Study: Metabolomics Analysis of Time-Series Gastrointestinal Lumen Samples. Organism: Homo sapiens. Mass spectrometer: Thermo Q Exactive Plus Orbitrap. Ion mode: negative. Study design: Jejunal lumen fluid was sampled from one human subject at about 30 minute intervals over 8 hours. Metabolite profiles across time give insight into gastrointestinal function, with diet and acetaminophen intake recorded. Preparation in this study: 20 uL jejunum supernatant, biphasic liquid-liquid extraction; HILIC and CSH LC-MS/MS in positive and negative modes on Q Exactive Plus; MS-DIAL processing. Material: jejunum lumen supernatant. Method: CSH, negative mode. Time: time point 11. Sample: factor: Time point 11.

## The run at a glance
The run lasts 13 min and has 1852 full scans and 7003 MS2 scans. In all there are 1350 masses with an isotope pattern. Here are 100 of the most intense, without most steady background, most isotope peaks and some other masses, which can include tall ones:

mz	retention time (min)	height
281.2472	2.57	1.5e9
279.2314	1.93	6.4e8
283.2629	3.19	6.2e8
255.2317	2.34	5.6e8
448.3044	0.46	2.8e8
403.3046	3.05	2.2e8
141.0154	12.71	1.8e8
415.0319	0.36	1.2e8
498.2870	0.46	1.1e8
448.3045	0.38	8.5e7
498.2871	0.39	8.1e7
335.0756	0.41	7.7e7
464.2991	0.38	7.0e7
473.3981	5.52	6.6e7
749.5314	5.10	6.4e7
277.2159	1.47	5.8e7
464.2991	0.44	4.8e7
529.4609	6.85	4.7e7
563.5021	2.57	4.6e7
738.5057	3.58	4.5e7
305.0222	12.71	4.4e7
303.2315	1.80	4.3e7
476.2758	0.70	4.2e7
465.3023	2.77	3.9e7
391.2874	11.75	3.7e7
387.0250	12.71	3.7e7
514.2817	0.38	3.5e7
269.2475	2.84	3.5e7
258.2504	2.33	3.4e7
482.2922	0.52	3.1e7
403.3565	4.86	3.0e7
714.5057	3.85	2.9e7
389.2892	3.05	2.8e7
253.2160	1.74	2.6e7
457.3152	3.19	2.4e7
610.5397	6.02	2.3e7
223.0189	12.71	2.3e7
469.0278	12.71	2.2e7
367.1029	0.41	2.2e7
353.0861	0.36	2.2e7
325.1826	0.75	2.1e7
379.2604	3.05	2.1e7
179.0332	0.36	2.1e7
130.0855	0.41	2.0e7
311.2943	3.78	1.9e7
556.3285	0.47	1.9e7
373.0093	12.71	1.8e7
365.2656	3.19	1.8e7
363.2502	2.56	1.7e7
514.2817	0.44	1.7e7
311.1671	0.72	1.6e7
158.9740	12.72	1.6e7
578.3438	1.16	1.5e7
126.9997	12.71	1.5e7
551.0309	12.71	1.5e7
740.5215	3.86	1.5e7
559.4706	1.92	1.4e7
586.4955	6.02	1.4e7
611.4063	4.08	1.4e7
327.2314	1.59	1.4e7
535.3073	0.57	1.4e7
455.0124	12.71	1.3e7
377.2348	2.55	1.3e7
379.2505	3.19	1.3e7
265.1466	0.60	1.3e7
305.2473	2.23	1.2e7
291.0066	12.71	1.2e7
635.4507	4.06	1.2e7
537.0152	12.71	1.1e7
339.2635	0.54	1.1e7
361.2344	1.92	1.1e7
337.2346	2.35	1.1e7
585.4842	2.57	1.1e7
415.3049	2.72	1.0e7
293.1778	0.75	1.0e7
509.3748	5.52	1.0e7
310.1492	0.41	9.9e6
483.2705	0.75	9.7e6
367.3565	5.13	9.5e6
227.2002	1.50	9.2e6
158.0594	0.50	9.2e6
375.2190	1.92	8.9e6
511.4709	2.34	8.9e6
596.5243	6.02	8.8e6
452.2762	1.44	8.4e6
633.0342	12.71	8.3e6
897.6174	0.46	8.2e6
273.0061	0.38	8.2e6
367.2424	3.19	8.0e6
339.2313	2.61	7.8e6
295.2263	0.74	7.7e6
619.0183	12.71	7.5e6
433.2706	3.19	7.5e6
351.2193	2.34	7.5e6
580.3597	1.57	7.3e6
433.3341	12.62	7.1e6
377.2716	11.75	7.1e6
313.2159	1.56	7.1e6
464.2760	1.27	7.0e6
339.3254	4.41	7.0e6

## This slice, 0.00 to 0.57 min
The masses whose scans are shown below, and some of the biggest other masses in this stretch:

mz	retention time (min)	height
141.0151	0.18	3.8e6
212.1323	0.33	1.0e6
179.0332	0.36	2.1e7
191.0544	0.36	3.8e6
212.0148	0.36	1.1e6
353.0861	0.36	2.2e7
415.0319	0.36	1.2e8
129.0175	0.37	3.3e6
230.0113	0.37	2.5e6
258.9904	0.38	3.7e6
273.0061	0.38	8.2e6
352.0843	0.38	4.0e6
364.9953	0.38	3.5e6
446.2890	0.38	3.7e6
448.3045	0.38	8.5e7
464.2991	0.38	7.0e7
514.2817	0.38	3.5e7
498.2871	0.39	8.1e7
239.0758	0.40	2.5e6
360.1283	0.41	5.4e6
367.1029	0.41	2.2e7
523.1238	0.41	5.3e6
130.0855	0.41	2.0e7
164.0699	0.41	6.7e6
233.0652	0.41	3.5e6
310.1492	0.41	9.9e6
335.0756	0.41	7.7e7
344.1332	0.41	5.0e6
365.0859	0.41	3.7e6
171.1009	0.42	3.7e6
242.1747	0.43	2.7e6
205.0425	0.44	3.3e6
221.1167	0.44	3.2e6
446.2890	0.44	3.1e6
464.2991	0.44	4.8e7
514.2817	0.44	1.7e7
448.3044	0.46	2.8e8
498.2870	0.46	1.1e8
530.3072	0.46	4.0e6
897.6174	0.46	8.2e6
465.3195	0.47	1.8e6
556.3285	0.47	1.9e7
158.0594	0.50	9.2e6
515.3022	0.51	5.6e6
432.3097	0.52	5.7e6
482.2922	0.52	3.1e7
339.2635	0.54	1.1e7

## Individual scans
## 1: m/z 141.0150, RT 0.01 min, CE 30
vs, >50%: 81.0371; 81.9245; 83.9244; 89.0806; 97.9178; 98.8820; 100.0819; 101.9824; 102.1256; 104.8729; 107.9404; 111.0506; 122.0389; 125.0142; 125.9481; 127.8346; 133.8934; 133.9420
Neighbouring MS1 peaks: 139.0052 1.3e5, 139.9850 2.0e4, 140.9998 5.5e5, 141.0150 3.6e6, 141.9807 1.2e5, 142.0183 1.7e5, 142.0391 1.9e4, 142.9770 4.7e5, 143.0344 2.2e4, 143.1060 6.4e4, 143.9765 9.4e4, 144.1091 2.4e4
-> Likely inorganic or metal-containing ion.

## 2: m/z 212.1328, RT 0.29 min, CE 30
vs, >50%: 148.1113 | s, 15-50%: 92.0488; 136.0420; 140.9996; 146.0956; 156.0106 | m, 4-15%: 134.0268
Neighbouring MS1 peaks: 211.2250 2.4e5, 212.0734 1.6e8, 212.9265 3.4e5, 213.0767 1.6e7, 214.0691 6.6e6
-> No confident formula. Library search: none. The spectrum may be mixed.

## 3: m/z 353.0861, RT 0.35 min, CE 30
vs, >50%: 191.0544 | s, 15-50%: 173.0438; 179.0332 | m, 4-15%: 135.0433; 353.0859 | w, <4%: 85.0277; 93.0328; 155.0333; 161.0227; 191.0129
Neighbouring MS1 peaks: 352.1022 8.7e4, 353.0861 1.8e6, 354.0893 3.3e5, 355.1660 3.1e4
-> Neutral formula C16H18O9 ([M-H]-); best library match Chlorogenic Acid, SMILES C1C(OC(=O)C=Cc2ccc(O)c(O)c2)C(O)C(O)CC1(O)C(=O)O. The spectrum does not separate it from Cryptochlorogenic acid (O=C(C=Cc1ccc(O)c(O)c1)OC1C(O)CC(O)(C(=O)O)CC1O). Compound class: Organic oxygen compounds / Organooxygen compounds.
Peaks: 135.0433 C8H7O2- | 155.0333 C7H7O4- loss of C9H10O5 | 161.0227 C9H5O3- loss of C7H12O6 | 173.0438 C7H9O5- loss of C9H8O4 | 179.0332 C9H7O4- loss of C7H10O5 | 191.0544 C7H11O6- loss of C9H6O3 | 353.0859 precursor

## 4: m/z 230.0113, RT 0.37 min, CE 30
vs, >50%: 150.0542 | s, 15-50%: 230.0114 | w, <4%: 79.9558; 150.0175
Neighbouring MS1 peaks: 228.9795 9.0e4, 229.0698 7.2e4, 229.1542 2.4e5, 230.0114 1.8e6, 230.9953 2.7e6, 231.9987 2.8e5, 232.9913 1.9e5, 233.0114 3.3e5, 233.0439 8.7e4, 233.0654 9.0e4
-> Likely formula C8H9NO5S ([M-H]-, ion C8H8NO5S-).
Peaks: 150.0542 C8H8NO2- loss of SO3 | 230.0114 precursor
Ranked candidates for C8H9NO5S [M-H]-: Paracetamol sulfate, CC(=O)Nc1ccc(OS(=O)(=O)O)cc1 0.11 | Benzeneacetamide-4-O-sulphate, NC(=O)Cc1ccc(OS(=O)(=O)O)cc1 0.04 | other 0.85

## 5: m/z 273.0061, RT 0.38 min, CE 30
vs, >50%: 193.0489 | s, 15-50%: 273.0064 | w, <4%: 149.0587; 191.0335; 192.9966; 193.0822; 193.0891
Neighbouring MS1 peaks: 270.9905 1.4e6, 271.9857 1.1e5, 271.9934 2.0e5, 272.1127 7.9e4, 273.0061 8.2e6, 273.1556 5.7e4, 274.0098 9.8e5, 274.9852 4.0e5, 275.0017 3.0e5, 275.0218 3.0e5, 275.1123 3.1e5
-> Likely formula C10H10O7S ([M-H]-, ion C10H9O7S-).
Peaks: 193.0489 C10H9O4- loss of SO3 | 273.0064 precursor

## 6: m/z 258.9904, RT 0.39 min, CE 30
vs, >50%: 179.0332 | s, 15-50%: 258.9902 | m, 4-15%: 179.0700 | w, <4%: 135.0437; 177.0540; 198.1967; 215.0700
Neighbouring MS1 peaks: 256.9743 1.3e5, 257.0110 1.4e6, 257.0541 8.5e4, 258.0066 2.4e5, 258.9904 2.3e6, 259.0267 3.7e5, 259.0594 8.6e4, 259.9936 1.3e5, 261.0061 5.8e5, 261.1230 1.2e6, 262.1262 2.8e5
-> Likely formula C9H8O7S ([M-H]-, ion C9H7O7S-).
Peaks: 179.0332 C9H7O4- loss of SO3 | 258.9902 precursor

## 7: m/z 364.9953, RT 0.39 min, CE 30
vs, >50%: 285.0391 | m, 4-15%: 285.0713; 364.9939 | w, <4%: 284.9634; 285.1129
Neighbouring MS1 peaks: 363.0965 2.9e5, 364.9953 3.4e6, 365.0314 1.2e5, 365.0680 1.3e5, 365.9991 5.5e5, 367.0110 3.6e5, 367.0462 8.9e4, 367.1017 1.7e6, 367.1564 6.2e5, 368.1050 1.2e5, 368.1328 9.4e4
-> Likely formula C15H10O9S ([M-H]-, ion C15H9O9S-). A better scan would help confirm this.
Peaks: 285.0391 C15H9O6- loss of SO3 | 364.9939 precursor
Ranked candidates for C15H10O9S [M-H]-: Luteolin 7-sulfate, O=c1cc(-c2ccc(O)c(O)c2)oc2cc(OS(=O)(=O)O)cc(O)c12 0.29 | Kaempferol 7-O-sulfate, O=c1c(O)c(-c2ccc(O)cc2)oc2cc(OS(=O)(=O)O)cc(O)c12 0.04 | Luteolin 4'-sulfate, O=c1cc(-c2ccc(OS(=O)(=O)O)c(O)c2)oc2cc(O)cc(O)c12 0.04 | Kaempferol 3-O-sulfate, O=c1c(OS(=O)(=O)O)c(-c2ccc(O)cc2)oc2cc(O)cc(O)c12 0.04 | Luteolin 3'-sulfate, O=c1cc(-c2ccc(O)c(OS(=O)(=O)O)c2)oc2cc(O)cc(O)c12 0.04 | other 0.55

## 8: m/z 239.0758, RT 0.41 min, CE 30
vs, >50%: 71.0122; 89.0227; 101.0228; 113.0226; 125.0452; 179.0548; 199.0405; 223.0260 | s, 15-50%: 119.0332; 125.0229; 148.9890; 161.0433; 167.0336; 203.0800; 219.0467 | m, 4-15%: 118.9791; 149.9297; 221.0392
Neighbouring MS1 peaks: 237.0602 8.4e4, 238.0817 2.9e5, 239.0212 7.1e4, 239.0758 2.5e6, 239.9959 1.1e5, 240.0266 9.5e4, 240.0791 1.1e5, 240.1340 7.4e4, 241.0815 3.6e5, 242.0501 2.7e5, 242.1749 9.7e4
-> Neutral losses: C2H4O2 to 179.0548. No confident formula. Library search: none.

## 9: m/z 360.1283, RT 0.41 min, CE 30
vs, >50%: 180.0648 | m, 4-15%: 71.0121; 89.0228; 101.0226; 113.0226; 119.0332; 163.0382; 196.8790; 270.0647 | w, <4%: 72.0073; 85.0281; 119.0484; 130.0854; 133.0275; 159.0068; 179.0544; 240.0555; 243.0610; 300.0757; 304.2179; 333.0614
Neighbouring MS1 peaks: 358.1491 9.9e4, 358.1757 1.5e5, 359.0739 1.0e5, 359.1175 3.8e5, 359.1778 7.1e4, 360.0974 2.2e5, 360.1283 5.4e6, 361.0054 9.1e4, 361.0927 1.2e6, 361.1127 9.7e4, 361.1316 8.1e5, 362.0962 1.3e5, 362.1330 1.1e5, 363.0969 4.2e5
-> Neutral losses: C6H12O6 to 180.0648. No confident formula. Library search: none.

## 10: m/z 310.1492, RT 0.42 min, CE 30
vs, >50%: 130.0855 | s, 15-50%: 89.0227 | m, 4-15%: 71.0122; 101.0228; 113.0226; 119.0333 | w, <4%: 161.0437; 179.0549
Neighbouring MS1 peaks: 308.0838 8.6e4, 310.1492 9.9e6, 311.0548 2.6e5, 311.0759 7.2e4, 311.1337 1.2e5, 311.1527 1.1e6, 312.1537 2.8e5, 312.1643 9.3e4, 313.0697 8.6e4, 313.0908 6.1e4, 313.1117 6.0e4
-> Best ion formula, uncertain: C12H24NO8-.
Peaks: 101.0228 C4H5O3- | 113.0226 C5H5O3- | 119.0333 C4H7O4- loss of C8H17NO4 | 130.0855 C6H12NO2- loss of C6H12O6

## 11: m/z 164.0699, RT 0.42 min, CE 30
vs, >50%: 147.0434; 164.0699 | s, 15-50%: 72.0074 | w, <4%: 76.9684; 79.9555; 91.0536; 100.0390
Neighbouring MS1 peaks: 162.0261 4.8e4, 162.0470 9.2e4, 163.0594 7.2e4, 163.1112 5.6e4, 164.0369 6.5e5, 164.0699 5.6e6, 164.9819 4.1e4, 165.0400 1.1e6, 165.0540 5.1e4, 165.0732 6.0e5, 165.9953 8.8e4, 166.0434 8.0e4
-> Best structure, with high confidence: Phenylalanine, NC(Cc1ccccc1)C(=O)O (C9H11NO2, [M-H]-). Likely class: Carboxylic acids and derivatives.
Peaks: 147.0434 C9H7O2- loss of NH3 | 164.0699 precursor
Ranked candidates for C9H11NO2 [M-H]-: Phenylalanine, NC(Cc1ccccc1)C(=O)O 0.97 | other 0.03

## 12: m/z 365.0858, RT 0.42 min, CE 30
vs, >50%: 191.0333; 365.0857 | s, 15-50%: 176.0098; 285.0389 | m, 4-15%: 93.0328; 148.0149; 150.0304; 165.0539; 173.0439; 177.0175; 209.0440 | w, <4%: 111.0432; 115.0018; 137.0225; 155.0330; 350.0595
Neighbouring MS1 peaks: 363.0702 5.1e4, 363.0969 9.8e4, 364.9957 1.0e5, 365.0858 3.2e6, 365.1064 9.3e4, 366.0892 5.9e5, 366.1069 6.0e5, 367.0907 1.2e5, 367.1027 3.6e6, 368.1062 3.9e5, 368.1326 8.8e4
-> Level 3: related to the [M-H-H2O]- ion of 3-O-Feruloylquinic acid, COc1cc(C=CC(=O)OC2CC(O)(C(=O)O)CC(O)C2O)ccc1O, with +O (+15.9949 Da). (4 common, 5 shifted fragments) That gives C17H17O9-. Most simply an extra oxygen (hydroxylated or oxidized form), position undetermined. Treat the relationship as a lead only.
Peaks: 137.0225 C7H5O3- | 155.0330 C7H7O4- | 165.0539 C9H9O3- | 173.0439 C7H9O5- loss of C10H8O4 | 191.0333 C10H7O4- loss of C7H10O5 | 209.0440 C10H9O5- loss of C7H8O4 | 365.0857 precursor

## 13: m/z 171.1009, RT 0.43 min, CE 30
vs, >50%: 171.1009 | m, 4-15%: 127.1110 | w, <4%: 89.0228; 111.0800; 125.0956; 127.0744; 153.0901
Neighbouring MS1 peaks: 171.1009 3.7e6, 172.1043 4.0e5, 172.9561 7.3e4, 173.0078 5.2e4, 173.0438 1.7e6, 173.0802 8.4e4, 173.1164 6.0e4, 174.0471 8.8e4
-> Ion formula C9H15O3-; adduct and structure open.
Peaks: 89.0228 C3H5O3- loss of C6H10 | 111.0800 C7H11O- loss of C2H4O2 | 125.0956 C8H13O- loss of CH2O2 | 127.0744 C7H11O2- loss of C2H4O | 127.1110 C8H15O- loss of CO2 | 153.0901 C9H13O2- loss of H2O | 171.1009 precursor

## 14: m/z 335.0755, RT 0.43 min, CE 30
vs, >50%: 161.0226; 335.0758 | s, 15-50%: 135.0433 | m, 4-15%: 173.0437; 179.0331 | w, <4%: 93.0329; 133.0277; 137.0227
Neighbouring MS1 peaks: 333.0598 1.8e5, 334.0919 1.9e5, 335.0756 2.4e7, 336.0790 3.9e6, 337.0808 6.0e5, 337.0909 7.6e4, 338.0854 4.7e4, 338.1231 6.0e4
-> Best ion formula, uncertain: C16H15O8-. Likely class: Cinnamic acids and derivatives.
Peaks: 135.0433 C8H7O2- | 161.0226 C9H5O3- loss of C7H10O5 | 173.0437 C7H9O5- loss of C9H6O3 | 179.0331 C9H7O4- loss of C7H8O4 | 335.0758 precursor

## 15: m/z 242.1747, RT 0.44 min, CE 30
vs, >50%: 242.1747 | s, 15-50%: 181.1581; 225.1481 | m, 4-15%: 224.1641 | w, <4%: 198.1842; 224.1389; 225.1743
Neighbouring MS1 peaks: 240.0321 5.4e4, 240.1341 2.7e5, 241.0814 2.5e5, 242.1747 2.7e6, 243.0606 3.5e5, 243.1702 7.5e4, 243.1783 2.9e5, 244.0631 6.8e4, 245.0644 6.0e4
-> Likely formula C13H25NO3 ([M-H]-, ion C13H24NO3-). Likely class: Fatty Acyls.
Peaks: 181.1581 C12H21O- loss of CH3NO2 | 198.1842 C12H24NO- loss of CO2 | 224.1641 C13H22NO2- loss of H2O | 225.1481 C13H21O3- loss of NH3 | 242.1747 precursor
Ranked candidates for C13H25NO3 [M-H]-: 13-amino-13-oxotridecanoic acid, NC(=O)CCCCCCCCCCCC(=O)O (in silico) 0.17 | other 0.83

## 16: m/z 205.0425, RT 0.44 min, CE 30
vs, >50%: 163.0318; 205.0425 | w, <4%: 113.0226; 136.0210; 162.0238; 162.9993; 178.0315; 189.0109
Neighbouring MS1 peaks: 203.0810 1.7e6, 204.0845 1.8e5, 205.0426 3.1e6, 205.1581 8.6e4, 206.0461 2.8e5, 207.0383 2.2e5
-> Likely formula C10H10N2OS ([M-H]-, ion C10H9N2OS-).
Peaks: 163.0318 C8H7N2S- loss of C2H2O | 205.0425 precursor

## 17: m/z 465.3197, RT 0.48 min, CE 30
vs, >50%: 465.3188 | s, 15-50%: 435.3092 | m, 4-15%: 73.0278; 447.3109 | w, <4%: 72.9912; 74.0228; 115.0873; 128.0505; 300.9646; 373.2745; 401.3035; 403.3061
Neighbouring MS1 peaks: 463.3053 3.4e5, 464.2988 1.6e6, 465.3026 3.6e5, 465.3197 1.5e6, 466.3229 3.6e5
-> [M-H]- of C27H46O6; a weak lead is CC(CCCC(CO)C(=O)O)C1CCC2C3C(O)CC4CC(O)CCC4(C)C3CC(O)C12C or something close to it. Likely class: Steroids and steroid derivatives.
Peaks: 401.3035 C26H41O3- loss of CH2O2 + H2O | 435.3092 C26H43O5- loss of CH2O | 465.3188 precursor

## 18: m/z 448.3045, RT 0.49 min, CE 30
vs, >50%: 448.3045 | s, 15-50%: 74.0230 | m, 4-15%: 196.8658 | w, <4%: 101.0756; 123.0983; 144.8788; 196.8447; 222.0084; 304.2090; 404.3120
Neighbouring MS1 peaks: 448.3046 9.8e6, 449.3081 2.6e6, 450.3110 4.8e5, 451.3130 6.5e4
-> Best ion formula, uncertain: C26H42NO5-. Possibly formed in the source.

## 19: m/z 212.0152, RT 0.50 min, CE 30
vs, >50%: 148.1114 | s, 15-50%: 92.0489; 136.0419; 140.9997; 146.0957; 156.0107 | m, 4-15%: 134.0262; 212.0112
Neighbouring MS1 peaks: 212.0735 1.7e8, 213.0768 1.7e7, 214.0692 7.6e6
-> No confident formula. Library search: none. The spectrum may be mixed.

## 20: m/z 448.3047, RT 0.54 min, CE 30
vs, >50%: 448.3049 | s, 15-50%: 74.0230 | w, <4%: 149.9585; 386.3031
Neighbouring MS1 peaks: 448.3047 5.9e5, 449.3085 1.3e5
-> Ion formula C26H42NO5-; adduct and structure open. Possibly formed in the source.

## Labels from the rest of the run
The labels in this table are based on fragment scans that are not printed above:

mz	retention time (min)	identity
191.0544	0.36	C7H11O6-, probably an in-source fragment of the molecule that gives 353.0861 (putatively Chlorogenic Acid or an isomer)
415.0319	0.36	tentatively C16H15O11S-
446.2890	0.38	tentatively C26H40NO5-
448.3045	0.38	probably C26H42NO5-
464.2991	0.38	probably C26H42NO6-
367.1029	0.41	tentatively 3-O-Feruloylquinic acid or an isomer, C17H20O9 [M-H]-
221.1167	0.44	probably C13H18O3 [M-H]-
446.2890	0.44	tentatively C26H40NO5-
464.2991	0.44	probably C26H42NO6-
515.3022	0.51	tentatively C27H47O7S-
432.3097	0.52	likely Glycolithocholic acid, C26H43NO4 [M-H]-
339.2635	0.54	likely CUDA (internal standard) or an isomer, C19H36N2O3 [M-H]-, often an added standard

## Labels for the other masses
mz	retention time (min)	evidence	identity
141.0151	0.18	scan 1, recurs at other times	probably an inorganic or metal-containing ion (perhaps background, or a peak's tail)
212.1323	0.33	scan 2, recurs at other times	unlabelled (perhaps background, or a peak's tail)
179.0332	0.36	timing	probably an in-source fragment of the molecule that gives 353.0861 (putatively Chlorogenic Acid or an isomer)
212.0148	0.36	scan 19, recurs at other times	unlabelled (perhaps background, or a peak's tail)
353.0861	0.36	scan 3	putatively Chlorogenic Acid or an isomer, C16H18O9 [M-H]-
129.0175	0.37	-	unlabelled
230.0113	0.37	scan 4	probably C8H9NO5S [M-H]-
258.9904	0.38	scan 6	probably C9H8O7S [M-H]-
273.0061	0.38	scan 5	probably C10H10O7S [M-H]-
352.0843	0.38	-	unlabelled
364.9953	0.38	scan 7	probably C15H10O9S [M-H]-
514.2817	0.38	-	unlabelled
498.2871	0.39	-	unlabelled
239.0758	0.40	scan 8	unlabelled
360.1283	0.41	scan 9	unlabelled
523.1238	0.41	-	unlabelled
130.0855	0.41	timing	probably an in-source fragment of the molecule that gives 310.1492 (tentatively C12H24NO8-)
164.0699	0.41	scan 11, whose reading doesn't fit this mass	unlabelled
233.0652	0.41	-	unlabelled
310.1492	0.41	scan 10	tentatively C12H24NO8-
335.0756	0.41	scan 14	tentatively C16H15O8-
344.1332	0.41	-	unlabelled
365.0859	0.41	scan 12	C17H17O9-
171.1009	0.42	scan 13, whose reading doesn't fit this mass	unlabelled
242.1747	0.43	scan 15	probably C13H25NO3 [M-H]-
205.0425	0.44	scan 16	probably C10H10N2OS [M-H]-
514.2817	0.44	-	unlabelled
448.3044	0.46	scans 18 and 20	tentatively C26H42NO5-, which with 530.3072 and 897.6174 fits [M-H]- of C26H43NO5
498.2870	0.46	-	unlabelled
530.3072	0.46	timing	probably [M-H+CH3COONa]- of the molecule that gives 448.3044 (tentatively C26H43NO5)
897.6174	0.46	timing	probably [2M-H]- of the molecule that gives 448.3044 (tentatively C26H43NO5)
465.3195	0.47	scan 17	tentatively CC(CCCC(CO)C(=O)O)C1CCC2C3C(O)CC4CC(O)CCC4(C)C3CC(O)C12C or an isomer, C27H46O6 [M-H]-
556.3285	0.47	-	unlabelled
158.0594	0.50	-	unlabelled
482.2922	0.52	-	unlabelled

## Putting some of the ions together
- At 0.36 min, 3 masses probably come from one molecule, putatively Chlorogenic Acid or an isomer (C16H18O9): 353.0861 [M-H]-, 179.0332 fragment and 191.0544 fragment.
- At 0.46 min, 3 masses probably come from one molecule, C26H43NO5: 448.3044 [M-H]-, 530.3072 [M-H+CH3COONa]- and 897.6174 [2M-H]-.